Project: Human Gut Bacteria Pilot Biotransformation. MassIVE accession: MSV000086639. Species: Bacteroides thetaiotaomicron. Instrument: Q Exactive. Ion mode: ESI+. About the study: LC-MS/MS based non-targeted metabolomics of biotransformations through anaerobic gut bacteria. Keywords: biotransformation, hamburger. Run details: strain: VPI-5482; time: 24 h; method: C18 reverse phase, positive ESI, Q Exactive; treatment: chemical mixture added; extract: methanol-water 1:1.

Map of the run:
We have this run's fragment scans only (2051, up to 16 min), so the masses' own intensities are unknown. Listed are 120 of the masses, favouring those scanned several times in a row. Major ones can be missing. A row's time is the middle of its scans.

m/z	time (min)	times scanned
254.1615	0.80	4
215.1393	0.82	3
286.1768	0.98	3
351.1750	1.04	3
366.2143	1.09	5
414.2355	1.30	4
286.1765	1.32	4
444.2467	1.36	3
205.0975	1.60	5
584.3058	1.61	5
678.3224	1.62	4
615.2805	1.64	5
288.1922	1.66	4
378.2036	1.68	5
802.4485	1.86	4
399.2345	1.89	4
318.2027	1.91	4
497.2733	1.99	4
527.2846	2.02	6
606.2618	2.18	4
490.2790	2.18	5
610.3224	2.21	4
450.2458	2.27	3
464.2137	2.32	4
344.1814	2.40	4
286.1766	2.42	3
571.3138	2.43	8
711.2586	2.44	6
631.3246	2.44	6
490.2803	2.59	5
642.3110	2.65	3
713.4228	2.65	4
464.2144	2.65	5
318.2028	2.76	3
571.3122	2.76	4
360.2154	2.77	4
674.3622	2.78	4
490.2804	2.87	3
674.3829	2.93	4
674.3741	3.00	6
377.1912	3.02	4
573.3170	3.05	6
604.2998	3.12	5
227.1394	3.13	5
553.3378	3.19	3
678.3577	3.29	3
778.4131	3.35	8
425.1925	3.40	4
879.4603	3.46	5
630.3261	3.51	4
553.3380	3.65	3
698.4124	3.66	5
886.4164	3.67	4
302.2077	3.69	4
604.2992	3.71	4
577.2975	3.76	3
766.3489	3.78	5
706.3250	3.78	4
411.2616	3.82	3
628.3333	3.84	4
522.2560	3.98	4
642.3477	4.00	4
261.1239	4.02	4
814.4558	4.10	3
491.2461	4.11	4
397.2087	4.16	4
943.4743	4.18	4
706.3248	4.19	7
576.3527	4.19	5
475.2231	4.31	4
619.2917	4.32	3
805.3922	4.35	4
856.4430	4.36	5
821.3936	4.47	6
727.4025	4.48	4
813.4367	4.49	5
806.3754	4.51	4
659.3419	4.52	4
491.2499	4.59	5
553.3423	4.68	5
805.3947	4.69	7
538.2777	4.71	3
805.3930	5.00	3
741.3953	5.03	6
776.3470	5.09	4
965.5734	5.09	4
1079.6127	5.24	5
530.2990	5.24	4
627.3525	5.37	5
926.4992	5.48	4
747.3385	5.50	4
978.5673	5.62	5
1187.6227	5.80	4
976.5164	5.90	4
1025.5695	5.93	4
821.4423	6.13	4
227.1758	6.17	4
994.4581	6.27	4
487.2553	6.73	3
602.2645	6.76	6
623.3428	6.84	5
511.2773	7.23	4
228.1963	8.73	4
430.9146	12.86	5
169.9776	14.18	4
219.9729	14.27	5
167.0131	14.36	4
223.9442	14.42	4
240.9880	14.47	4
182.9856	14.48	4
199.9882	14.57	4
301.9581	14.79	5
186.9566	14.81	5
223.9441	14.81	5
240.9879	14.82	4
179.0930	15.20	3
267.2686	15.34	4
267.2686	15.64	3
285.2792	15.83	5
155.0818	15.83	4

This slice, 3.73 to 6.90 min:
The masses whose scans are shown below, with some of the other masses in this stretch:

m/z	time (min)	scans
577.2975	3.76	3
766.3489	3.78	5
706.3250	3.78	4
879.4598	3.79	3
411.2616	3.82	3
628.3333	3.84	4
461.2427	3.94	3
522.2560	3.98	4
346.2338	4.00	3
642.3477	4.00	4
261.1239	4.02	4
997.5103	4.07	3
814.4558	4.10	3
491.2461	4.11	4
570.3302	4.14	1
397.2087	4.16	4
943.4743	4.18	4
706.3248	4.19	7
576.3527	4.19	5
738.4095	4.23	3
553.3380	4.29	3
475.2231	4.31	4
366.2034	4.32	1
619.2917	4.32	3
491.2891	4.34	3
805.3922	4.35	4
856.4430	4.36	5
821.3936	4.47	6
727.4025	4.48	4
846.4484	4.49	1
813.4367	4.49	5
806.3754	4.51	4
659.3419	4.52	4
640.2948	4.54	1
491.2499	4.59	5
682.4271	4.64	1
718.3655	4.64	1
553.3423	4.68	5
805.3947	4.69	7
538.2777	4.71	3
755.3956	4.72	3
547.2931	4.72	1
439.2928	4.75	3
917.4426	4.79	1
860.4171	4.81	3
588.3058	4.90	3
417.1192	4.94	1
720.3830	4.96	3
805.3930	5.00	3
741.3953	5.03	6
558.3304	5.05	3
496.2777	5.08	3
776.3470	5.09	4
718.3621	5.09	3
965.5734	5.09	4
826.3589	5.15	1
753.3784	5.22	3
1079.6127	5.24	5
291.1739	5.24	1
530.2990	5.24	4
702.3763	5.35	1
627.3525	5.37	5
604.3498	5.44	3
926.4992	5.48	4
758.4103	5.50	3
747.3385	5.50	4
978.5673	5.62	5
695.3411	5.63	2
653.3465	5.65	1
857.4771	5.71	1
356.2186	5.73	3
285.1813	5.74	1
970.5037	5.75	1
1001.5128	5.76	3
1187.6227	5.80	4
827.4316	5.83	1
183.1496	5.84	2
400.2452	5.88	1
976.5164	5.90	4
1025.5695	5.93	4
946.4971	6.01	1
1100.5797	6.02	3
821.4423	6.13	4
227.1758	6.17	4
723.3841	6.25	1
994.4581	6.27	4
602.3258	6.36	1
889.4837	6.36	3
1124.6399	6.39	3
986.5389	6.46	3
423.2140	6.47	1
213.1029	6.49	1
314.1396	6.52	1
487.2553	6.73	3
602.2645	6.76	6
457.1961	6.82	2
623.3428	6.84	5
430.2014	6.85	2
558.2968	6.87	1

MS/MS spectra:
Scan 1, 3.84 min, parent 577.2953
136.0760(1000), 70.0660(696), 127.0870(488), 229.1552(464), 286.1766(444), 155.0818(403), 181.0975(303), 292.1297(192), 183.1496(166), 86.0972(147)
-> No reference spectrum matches. No confident formula. Fragments with one fitting formula: 155.0818 C7H11N2O2+, 136.0760 C8H10NO+, 127.0870 C6H11N2O+, 86.0972 C5H12N+, 70.0660 C4H8N+.

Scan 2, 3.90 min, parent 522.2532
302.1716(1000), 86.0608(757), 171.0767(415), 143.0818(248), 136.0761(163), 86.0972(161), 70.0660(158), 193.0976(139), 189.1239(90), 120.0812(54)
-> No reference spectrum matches. No confident formula. Fragments with one fitting formula: 171.0767 C7H11N2O3+, 143.0818 C6H11N2O2+, 136.0761 C8H10NO+, 120.0812 C8H10N+, 86.0972 C5H12N+, 86.0608 C4H8NO+, 70.0660 C4H8N+.

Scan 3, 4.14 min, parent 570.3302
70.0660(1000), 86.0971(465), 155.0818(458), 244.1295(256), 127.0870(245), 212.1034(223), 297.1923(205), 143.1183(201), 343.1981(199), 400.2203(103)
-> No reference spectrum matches. Ranked ion formulas (unconfirmed): C30H44N5O6+, score 0.13. Fragments with one fitting formula: 155.0818 C7H11N2O2+, 143.1183 C7H15N2O+, 127.0870 C6H11N2O+, 86.0971 C5H12N+, 70.0660 C4H8N+.

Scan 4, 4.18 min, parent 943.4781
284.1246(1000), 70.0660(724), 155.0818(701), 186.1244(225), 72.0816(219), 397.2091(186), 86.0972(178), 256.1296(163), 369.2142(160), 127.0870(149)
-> Best ion formula, uncertain: C40H67N10O16+. Confidence 0.74.
Peak assignments:
  284.1246 = C12H18N3O5+
  256.1296 = C11H18N3O4+
  186.1244 = C8H16N3O2+
  155.0818 = C7H11N2O2+
  127.0870 = C6H11N2O+
  86.0972 = C5H12N+
  72.0816 = C4H10N+
  70.0660 = C4H8N+

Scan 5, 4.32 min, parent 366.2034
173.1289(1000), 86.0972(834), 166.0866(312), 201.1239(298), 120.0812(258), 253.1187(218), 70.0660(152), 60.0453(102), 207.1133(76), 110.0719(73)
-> Tentatively Ser-Leu-Phe, CC(C)CC(NC(=O)C(N)CO)C(=O)NC(Cc1ccccc1)C(=O)O or a related isomer (C18H27N3O5, [M+H]+). Confidence 0.53. Likely class: Polypeptides.
Possible structures for C18H27N3O5 [M+H]+ (probability):
  Ser-Leu-Phe, CC(C)CC(NC(=O)C(N)CO)C(=O)NC(Cc1ccccc1)C(=O)O: 20%
  Ser-Ile-Phe, CCC(C)C(NC(=O)C(N)CO)C(=O)NC(Cc1ccccc1)C(=O)O: 7%
  other: 73%
Peak assignments:
  253.1187 = C12H17N2O4+
  207.1133 = C11H15N2O2+
  201.1239 = C9H17N2O3+
  173.1289 = C8H17N2O2+
  166.0866 = C9H12NO2+
  120.0812 = C8H10N+
  110.0719 = C5H8N3+
  86.0972 = C5H12N+
  70.0660 = C4H8N+
  60.0453 = C2H6NO+

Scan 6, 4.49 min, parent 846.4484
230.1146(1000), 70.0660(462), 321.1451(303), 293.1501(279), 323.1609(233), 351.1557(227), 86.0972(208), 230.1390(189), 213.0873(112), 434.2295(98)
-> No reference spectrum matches. No confident formula. Fragments with one fitting formula: 86.0972 C5H12N+, 70.0660 C4H8N+.

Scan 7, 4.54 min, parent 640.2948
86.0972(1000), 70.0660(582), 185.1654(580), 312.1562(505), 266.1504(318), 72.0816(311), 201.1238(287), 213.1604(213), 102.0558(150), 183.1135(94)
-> Likely formula C25H46N5O12P ([M+H]+, ion C25H47N5O12P+). Confidence 0.73.
Peak assignments:
  312.1562 = C14H22N3O5+
  266.1504 = C13H20N3O3+
  213.1604 = C11H21N2O2+
  201.1238 = C9H17N2O3+
  185.1654 = C10H21N2O+
  183.1135 = C9H15N2O2+
  102.0558 = C4H8NO2+
  86.0972 = C5H12N+
  72.0816 = C4H10N+
  70.0660 = C4H8N+

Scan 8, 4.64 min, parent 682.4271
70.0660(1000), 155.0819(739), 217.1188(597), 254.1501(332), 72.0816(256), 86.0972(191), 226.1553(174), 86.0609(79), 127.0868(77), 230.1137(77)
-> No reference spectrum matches. No confident formula. Fragments with one fitting formula: 155.0819 C7H11N2O2+, 127.0868 C6H11N2O+, 86.0972 C5H12N+, 86.0609 C4H8NO+, 72.0816 C4H10N+, 70.0660 C4H8N+.

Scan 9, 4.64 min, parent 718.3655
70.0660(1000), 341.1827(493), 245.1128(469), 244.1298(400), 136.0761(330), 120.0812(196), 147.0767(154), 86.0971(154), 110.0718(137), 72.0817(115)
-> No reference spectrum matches. No confident formula. Fragments with one fitting formula: 147.0767 C5H11N2O3+, 136.0761 C8H10NO+, 120.0812 C8H10N+, 110.0718 C5H8N3+, 86.0971 C5H12N+, 70.0660 C4H8N+.

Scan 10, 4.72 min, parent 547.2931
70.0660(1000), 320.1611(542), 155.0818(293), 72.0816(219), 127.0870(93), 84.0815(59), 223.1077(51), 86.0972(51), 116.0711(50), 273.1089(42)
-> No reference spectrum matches. Ranked ion formulas (unconfirmed): C31H39N4O5+, score 0.08. Fragments with one fitting formula: 155.0818 C7H11N2O2+, 127.0870 C6H11N2O+, 116.0711 C5H10NO2+, 86.0972 C5H12N+, 84.0815 C5H10N+, 72.0816 C4H10N+, 70.0660 C4H8N+.

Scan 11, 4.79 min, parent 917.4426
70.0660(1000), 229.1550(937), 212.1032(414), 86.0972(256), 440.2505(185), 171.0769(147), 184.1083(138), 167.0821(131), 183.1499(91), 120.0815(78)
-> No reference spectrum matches. No confident formula. Fragments with one fitting formula: 171.0769 C7H11N2O3+, 167.0821 C8H11N2O2+, 120.0815 C8H10N+, 86.0972 C5H12N+, 70.0660 C4H8N+.

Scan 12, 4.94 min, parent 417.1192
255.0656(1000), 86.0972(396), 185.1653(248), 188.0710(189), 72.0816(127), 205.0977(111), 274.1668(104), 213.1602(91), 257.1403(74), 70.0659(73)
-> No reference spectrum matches. No confident formula. Losses from the precursor: C6H10O5 to 255.0656. Fragments with one fitting formula: 86.0972 C5H12N+, 72.0816 C4H10N+, 70.0659 C4H8N+.

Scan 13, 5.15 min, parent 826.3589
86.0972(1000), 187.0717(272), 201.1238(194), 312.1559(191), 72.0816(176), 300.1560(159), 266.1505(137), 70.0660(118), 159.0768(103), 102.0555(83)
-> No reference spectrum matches. No confident formula. Fragments with one fitting formula: 159.0768 C6H11N2O3+, 102.0555 C4H8NO2+, 86.0972 C5H12N+, 72.0816 C4H10N+, 70.0660 C4H8N+.

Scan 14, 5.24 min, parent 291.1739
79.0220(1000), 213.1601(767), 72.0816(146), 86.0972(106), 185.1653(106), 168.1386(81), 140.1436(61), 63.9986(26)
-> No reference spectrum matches. Ranked ion formulas (unconfirmed): C13H27N2O3S+, score 0.77. If right, neutral C13H26N2O3S, [M+H]+. Assuming C13H27N2O3S+: fragments: 213.1601 C11H21N2O2+, 185.1653 C10H21N2O+, 168.1386 C10H18NO+, 140.1436 C9H18N+, 86.0972 C5H12N+, 79.0220 C2H7OS+, 72.0816 C4H10N+.

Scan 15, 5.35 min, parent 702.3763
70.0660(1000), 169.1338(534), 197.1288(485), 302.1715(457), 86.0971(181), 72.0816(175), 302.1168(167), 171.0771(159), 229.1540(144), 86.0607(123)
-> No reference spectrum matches. Ranked ion formulas (unconfirmed): C40H52N3O8+, score 0.08. Fragments with one fitting formula: 171.0771 C7H11N2O3+, 86.0971 C5H12N+, 86.0607 C4H8NO+, 72.0816 C4H10N+, 70.0660 C4H8N+.

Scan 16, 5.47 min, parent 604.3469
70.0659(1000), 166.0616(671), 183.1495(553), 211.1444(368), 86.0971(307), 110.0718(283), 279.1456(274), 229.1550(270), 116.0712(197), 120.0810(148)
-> Likely formula C29H45N7O7 ([M+H]+, ion C29H46N7O7+). Confidence 0.92. Likely class: Polypeptides. A better scan would help confirm this.
Peak assignments:
  229.1550 = C11H21N2O3+
  211.1444 = C11H19N2O2+
  183.1495 = C10H19N2O+
  166.0616 = C7H8N3O2+
  120.0810 = C8H10N+
  116.0712 = C5H10NO2+
  110.0718 = C5H8N3+
  86.0971 = C5H12N+
  70.0659 = C4H8N+

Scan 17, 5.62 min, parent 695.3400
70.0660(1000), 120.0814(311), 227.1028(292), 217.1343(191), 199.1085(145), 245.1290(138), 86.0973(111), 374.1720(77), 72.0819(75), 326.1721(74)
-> Likely formula C35H46N6O9 ([M+H]+, ion C35H47N6O9+). Confidence 0.97.
Possible structures for C35H46N6O9 [M+H]+ (probability):
  CC(C)C(NC(=O)C(CCC(=O)O)NC(=O)C1CCCN1C(=O)C(N)Cc1ccccc1)C(=O)NC(Cc1ccccc1)C(=O)NCC(=O)O (in silico): 20%
  other: 80%
Peak assignments:
  374.1720 = C19H24N3O5+
  326.1721 = C15H24N3O5+
  245.1290 = C14H17N2O2+
  227.1028 = C10H15N2O4+
  217.1343 = C13H17N2O+
  199.1085 = C9H15N2O3+
  120.0814 = C8H10N+
  86.0973 = C5H12N+
  72.0819 = C4H10N+
  70.0660 = C4H8N+

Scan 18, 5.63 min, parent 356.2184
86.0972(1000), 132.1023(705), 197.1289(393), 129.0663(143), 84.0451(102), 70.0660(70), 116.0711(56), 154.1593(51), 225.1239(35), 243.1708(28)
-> The ion is C17H30N3O5+. Confidence 1.00.
Peak assignments:
  197.1289 = C10H17N2O2+
  154.1593 = C10H20N+
  132.1023 = C6H14NO2+
  129.0663 = C5H9N2O2+
  116.0711 = C5H10NO2+
  86.0972 = C5H12N+
  84.0451 = C4H6NO+
  70.0660 = C4H8N+

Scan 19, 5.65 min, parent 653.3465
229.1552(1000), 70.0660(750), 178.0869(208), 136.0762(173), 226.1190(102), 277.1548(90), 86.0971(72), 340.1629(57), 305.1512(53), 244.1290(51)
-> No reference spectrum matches. No confident formula. Fragments with one fitting formula: 136.0762 C8H10NO+, 86.0971 C5H12N+, 70.0660 C4H8N+.

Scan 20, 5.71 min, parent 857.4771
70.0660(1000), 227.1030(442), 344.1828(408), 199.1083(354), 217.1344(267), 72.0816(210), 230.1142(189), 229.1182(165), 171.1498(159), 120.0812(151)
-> The ion is C42H65N8O11+. Confidence 0.93. Likely class: Carboxylic acids and derivatives.
Peak assignments:
  230.1142 = C9H16N3O4+
  229.1182 = C10H17N2O4+
  227.1030 = C10H15N2O4+
  217.1344 = C13H17N2O+
  199.1083 = C9H15N2O3+
  171.1498 = C9H19N2O+
  120.0812 = C8H10N+
  72.0816 = C4H10N+
  70.0660 = C4H8N+

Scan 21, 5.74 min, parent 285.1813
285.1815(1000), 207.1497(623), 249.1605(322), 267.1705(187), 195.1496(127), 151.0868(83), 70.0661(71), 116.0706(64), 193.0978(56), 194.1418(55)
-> Likely formula C14H24N2O4 ([M+H]+, ion C14H25N2O4+). Confidence 0.98. Likely class: Diazines.
Peak assignments:
  285.1815 = C14H25N2O4+ precursor
  267.1705 = C14H23N2O3+ (H2O lost)
  249.1605 = C14H21N2O2+ (2 H2O lost)
  207.1497 = C12H19N2O+ (C2H6O3 lost)
  195.1496 = C11H19N2O+ (C3H6O3 lost)
  151.0868 = C8H11N2O+
  116.0706 = C5H10NO2+
  70.0661 = C4H8N+

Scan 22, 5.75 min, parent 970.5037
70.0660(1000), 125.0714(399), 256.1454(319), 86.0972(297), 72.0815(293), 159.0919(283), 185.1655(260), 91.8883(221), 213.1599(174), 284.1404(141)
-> Likely formula C45H67N11O13 ([M+H]+, ion C45H68N11O13+). Confidence 0.92.
Peak assignments:
  284.1404 = C16H18N3O2+
  256.1454 = C15H18N3O+
  213.1599 = C11H21N2O2+
  185.1655 = C10H21N2O+
  159.0919 = C10H11N2+
  125.0714 = C6H9N2O+
  86.0972 = C5H12N+
  72.0815 = C4H10N+
  70.0660 = C4H8N+

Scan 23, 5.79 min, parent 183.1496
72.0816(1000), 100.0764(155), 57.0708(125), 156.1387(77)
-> The ion is C10H19N2O+. Confidence 1.00.
Peak assignments:
  156.1387 = C9H18NO+ (HCN lost)
  100.0764 = C5H10NO+ (C5H9N lost)
  72.0816 = C4H10N+
  57.0708 = C4H9+

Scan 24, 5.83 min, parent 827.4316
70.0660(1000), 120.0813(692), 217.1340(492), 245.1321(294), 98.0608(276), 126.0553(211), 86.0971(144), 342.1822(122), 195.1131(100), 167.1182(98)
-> Likely formula C40H58N8O11 ([M+H]+, ion C40H59N8O11+). Confidence 0.91.
Peak assignments:
  342.1822 = C19H24N3O3+
  217.1340 = C13H17N2O+
  195.1131 = C10H15N2O2+
  167.1182 = C9H15N2O+
  126.0553 = C6H8NO2+
  120.0813 = C8H10N+
  98.0608 = C5H8NO+
  86.0971 = C5H12N+
  70.0660 = C4H8N+

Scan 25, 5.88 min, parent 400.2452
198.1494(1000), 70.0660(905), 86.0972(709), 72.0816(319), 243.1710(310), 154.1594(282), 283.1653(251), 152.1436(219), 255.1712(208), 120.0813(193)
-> Formula only (level 4): C19H33N3O6, [M+H]+.
Peak assignments:
  283.1653 = C14H23N2O4+
  255.1712 = C13H23N2O3+
  243.1710 = C12H23N2O3+
  198.1494 = C11H20NO2+
  154.1594 = C10H20N+
  152.1436 = C10H18N+
  120.0813 = C8H10N+
  86.0972 = C5H12N+
  72.0816 = C4H10N+
  70.0660 = C4H8N+

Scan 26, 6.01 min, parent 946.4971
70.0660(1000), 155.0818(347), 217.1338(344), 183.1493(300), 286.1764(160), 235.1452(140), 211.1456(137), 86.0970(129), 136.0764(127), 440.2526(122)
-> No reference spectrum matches. No confident formula. Fragments with one fitting formula: 155.0818 C7H11N2O2+, 136.0764 C8H10NO+, 86.0970 C5H12N+, 70.0660 C4H8N+.

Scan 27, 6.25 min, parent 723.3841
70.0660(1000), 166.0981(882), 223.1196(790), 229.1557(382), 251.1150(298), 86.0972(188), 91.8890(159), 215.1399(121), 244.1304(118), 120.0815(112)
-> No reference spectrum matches. No confident formula. Fragments with one fitting formula: 166.0981 C8H12N3O+, 120.0815 C8H10N+, 86.0972 C5H12N+.

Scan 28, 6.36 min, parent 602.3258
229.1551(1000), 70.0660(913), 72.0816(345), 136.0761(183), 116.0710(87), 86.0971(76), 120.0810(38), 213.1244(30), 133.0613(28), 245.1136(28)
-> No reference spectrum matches. No confident formula. Fragments with one fitting formula: 136.0761 C8H10NO+, 116.0710 C5H10NO2+, 86.0971 C5H12N+, 72.0816 C4H10N+, 70.0660 C4H8N+.

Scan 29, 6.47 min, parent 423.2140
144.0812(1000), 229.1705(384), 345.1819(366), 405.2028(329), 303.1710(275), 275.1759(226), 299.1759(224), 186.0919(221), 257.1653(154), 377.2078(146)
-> Likely formula C21H30N2O7 ([M+H]+, ion C21H31N2O7+). Confidence 0.86.
Peak assignments:
  405.2028 = C21H29N2O6+ (H2O lost)
  377.2078 = C20H29N2O5+ (CH2O2 lost)
  345.1819 = C19H25N2O4+ (C2H6O3 lost)
  303.1710 = C17H23N2O3+
  299.1759 = C18H23N2O2+
  275.1759 = C16H23N2O2+
  257.1653 = C16H21N2O+
  229.1705 = C15H21N2+
  186.0919 = C12H12NO+
  144.0812 = C10H10N+

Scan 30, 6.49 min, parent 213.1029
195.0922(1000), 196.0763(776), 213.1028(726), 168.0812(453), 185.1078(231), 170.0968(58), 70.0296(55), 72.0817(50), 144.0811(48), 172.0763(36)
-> Likely formula C13H12N2O ([M+H]+, ion C13H13N2O+). Confidence 0.86.
Possible structures for C13H12N2O [M+H]+ (probability):
  2-(1H-indol-3-yl)-2,3-dihydro-1H-pyridin-4-one, O=C1C=CNC(c2c[nH]c3ccccc23)C1: 6%
  1-(4,9-dihydro-3H-pyrido[3,4-b]indol-1-yl)ethanone, CC(=O)C1=NCCc2c1[nH]c1ccccc21: 4%
  other: 90%
Peak assignments:
  213.1028 = C13H13N2O+ precursor
  196.0763 = C13H10NO+ (NH3 lost)
  195.0922 = C13H11N2+ (H2O lost)
  185.1078 = C12H13N2+ (CO lost)
  170.0968 = C12H12N+ (HNCO lost)
  168.0812 = C12H10N+ (CH3NO lost)
  144.0811 = C10H10N+ (C3H3NO lost)
  70.0296 = C3H4NO+

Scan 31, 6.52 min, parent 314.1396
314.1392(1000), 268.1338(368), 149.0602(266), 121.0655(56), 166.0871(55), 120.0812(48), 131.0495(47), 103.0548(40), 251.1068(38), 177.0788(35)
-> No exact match. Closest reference: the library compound, O=C(O)C(Cc1ccccc1)NCCc1ccccc1 ([M+H]+ 270.1489), shifted by +43.9898 (+CO2). Ion C18H20NO4+, neutral C18H19NO4. Treat the relationship as a lead only.
Peak assignments:
  314.1392 = C18H20NO4+ precursor
  268.1338 = C17H18NO2+ (CH2O2 lost)
  149.0602 = C9H9O2+
  131.0495 = C9H7O+
  120.0812 = C8H10N+
  103.0548 = C8H7+

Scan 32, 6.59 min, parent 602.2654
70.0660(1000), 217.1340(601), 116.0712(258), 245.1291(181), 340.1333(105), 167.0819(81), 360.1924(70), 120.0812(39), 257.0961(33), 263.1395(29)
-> Likely formula C29H39N5O7S ([M+H]+, ion C29H40N5O7S+). Confidence 0.99.
Possible structures for C29H39N5O7S [M+H]+ (probability):
  CSCCC(NC(=O)C1CCC(=O)N1)C(=O)N1CCCC1C(=O)NC(Cc1ccccc1)C(=O)N1CCCC1C(=O)O (in silico): 21%
  other: 79%
Peak assignments:
  340.1333 = C15H22N3O4S+
  245.1291 = C14H17N2O2+
  217.1340 = C13H17N2O+
  167.0819 = C8H11N2O2+
  116.0712 = C5H10NO2+
  70.0660 = C4H8N+

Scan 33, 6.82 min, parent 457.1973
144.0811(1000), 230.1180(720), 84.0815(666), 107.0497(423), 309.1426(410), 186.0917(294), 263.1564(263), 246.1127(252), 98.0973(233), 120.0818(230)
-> Likely formula C24H28N2O7 ([M+H]+, ion C24H29N2O7+). Confidence 0.91.
Peak assignments:
  246.1127 = C14H16NO3+
  230.1180 = C14H16NO2+
  186.0917 = C12H12NO+
  144.0811 = C10H10N+
  120.0818 = C8H10N+
  107.0497 = C7H7O+
  98.0973 = C6H12N+
  84.0815 = C5H10N+

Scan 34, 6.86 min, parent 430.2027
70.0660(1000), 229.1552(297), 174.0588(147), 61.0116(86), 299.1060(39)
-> Likely formula C19H31N3O6S ([M+H]+, ion C19H32N3O6S+). Confidence 0.97.
Peak assignments:
  229.1552 = C11H21N2O3+
  174.0588 = C7H12NO2S+
  70.0660 = C4H8N+
  61.0116 = C2H5S+

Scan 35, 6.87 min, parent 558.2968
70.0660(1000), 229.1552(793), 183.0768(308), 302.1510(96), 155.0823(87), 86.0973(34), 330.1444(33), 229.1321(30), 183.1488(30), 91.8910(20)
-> Likely formula C28H39N5O7 ([M+H]+, ion C28H40N5O7+). Confidence 0.94.
Peak assignments:
  302.1510 = C16H20N3O3+
  229.1552 = C11H21N2O3+
  183.0768 = C8H11N2O3+
  155.0823 = C7H11N2O2+
  70.0660 = C4H8N+

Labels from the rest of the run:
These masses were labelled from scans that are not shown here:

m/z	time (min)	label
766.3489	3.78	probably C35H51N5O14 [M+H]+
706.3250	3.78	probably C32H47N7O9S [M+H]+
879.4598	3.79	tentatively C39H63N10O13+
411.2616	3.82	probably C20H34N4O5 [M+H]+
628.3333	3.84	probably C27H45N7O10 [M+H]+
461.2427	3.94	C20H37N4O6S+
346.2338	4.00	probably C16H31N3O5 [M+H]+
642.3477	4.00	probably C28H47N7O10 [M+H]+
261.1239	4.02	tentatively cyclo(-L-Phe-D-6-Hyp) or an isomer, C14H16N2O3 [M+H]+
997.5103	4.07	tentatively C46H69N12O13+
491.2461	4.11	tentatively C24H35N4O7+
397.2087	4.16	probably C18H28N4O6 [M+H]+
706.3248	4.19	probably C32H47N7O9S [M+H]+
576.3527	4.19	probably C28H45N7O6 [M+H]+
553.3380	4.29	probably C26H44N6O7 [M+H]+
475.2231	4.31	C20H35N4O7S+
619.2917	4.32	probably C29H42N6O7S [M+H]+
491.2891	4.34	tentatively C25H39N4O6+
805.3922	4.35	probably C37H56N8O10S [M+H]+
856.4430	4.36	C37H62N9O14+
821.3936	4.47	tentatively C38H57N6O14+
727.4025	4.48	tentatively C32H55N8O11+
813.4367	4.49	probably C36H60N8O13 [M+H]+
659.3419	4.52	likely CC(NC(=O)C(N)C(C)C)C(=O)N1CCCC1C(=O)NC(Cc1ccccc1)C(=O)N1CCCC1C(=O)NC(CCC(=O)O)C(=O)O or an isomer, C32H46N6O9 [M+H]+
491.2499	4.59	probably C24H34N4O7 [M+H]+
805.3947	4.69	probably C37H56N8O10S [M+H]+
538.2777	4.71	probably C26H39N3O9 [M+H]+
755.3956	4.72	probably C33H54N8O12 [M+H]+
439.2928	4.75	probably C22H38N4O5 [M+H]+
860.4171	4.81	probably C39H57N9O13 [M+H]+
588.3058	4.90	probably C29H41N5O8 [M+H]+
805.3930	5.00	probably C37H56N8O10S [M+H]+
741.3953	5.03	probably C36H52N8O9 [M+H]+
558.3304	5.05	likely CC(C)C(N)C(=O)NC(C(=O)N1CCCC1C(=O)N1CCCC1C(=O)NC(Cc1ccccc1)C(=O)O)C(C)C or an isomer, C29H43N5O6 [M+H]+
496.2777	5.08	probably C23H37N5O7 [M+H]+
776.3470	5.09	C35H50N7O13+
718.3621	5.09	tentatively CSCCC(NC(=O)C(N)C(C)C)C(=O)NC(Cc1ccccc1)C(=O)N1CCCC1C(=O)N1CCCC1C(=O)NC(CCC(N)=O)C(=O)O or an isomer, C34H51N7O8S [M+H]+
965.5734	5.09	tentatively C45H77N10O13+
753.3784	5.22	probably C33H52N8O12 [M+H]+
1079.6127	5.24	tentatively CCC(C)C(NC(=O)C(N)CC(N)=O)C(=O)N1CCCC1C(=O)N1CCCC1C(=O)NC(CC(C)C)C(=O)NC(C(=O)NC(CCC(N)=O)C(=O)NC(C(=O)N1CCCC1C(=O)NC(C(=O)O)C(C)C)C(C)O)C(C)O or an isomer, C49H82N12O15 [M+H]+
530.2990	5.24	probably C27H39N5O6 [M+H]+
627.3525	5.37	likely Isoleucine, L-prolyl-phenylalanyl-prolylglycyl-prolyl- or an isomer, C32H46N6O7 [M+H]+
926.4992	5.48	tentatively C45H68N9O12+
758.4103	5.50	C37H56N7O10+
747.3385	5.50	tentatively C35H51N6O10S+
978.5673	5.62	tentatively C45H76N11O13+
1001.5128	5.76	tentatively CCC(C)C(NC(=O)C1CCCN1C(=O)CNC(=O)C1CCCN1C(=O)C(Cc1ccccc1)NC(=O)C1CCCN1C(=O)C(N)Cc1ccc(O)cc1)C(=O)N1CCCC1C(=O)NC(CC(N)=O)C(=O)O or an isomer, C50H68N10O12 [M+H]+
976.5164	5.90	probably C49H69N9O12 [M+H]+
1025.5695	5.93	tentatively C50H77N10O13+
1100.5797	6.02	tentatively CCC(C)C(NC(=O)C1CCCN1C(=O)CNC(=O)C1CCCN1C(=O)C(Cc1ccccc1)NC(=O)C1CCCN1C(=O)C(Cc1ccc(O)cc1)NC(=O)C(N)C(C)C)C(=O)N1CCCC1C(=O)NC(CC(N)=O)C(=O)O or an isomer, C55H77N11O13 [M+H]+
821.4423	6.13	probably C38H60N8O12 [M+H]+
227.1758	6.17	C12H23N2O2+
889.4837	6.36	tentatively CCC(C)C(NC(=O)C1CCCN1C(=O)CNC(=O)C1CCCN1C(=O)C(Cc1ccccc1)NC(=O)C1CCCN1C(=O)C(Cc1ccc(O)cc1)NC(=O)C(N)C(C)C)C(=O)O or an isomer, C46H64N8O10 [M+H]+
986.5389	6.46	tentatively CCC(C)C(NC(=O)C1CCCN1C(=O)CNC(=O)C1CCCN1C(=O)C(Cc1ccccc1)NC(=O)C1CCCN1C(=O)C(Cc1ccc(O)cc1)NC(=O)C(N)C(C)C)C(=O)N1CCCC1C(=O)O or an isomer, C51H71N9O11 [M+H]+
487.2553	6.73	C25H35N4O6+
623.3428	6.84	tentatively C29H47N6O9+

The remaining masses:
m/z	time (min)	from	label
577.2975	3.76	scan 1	unknown
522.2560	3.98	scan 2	unknown
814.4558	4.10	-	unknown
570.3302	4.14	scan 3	unknown
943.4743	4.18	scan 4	tentatively C40H67N10O16+
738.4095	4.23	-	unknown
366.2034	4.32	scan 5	tentatively Ser-Leu-Phe or an isomer, C18H27N3O5 [M+H]+
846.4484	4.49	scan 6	unknown
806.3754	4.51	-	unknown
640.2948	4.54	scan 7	probably C25H46N5O12P [M+H]+
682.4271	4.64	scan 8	unknown
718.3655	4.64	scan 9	unknown
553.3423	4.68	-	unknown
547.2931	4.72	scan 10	unknown
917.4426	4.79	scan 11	unknown
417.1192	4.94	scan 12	unknown
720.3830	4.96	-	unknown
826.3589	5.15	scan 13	unknown
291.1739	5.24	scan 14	unknown
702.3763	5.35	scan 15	unknown
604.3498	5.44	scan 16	probably C29H45N7O7 [M+H]+
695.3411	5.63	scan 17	probably C35H46N6O9 [M+H]+
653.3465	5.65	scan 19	unknown
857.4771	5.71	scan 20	C42H65N8O11+
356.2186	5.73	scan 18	C17H30N3O5+
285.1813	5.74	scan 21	probably C14H24N2O4 [M+H]+
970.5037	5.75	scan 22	probably C45H67N11O13 [M+H]+
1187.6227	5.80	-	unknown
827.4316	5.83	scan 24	probably C40H58N8O11 [M+H]+
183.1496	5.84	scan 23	C10H19N2O+
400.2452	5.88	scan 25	probably C19H33N3O6 [M+H]+
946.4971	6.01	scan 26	unknown
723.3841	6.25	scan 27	unknown
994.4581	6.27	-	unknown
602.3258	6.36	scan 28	unknown
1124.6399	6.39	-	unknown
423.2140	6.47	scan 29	probably C21H30N2O7 [M+H]+
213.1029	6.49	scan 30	probably C13H12N2O [M+H]+
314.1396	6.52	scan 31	probably C18H19NO4 [M+H]+
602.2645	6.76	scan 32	probably C29H39N5O7S [M+H]+
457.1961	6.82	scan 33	probably C24H28N2O7 [M+H]+
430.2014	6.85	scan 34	probably C19H31N3O6S [M+H]+
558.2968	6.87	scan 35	probably C28H39N5O7 [M+H]+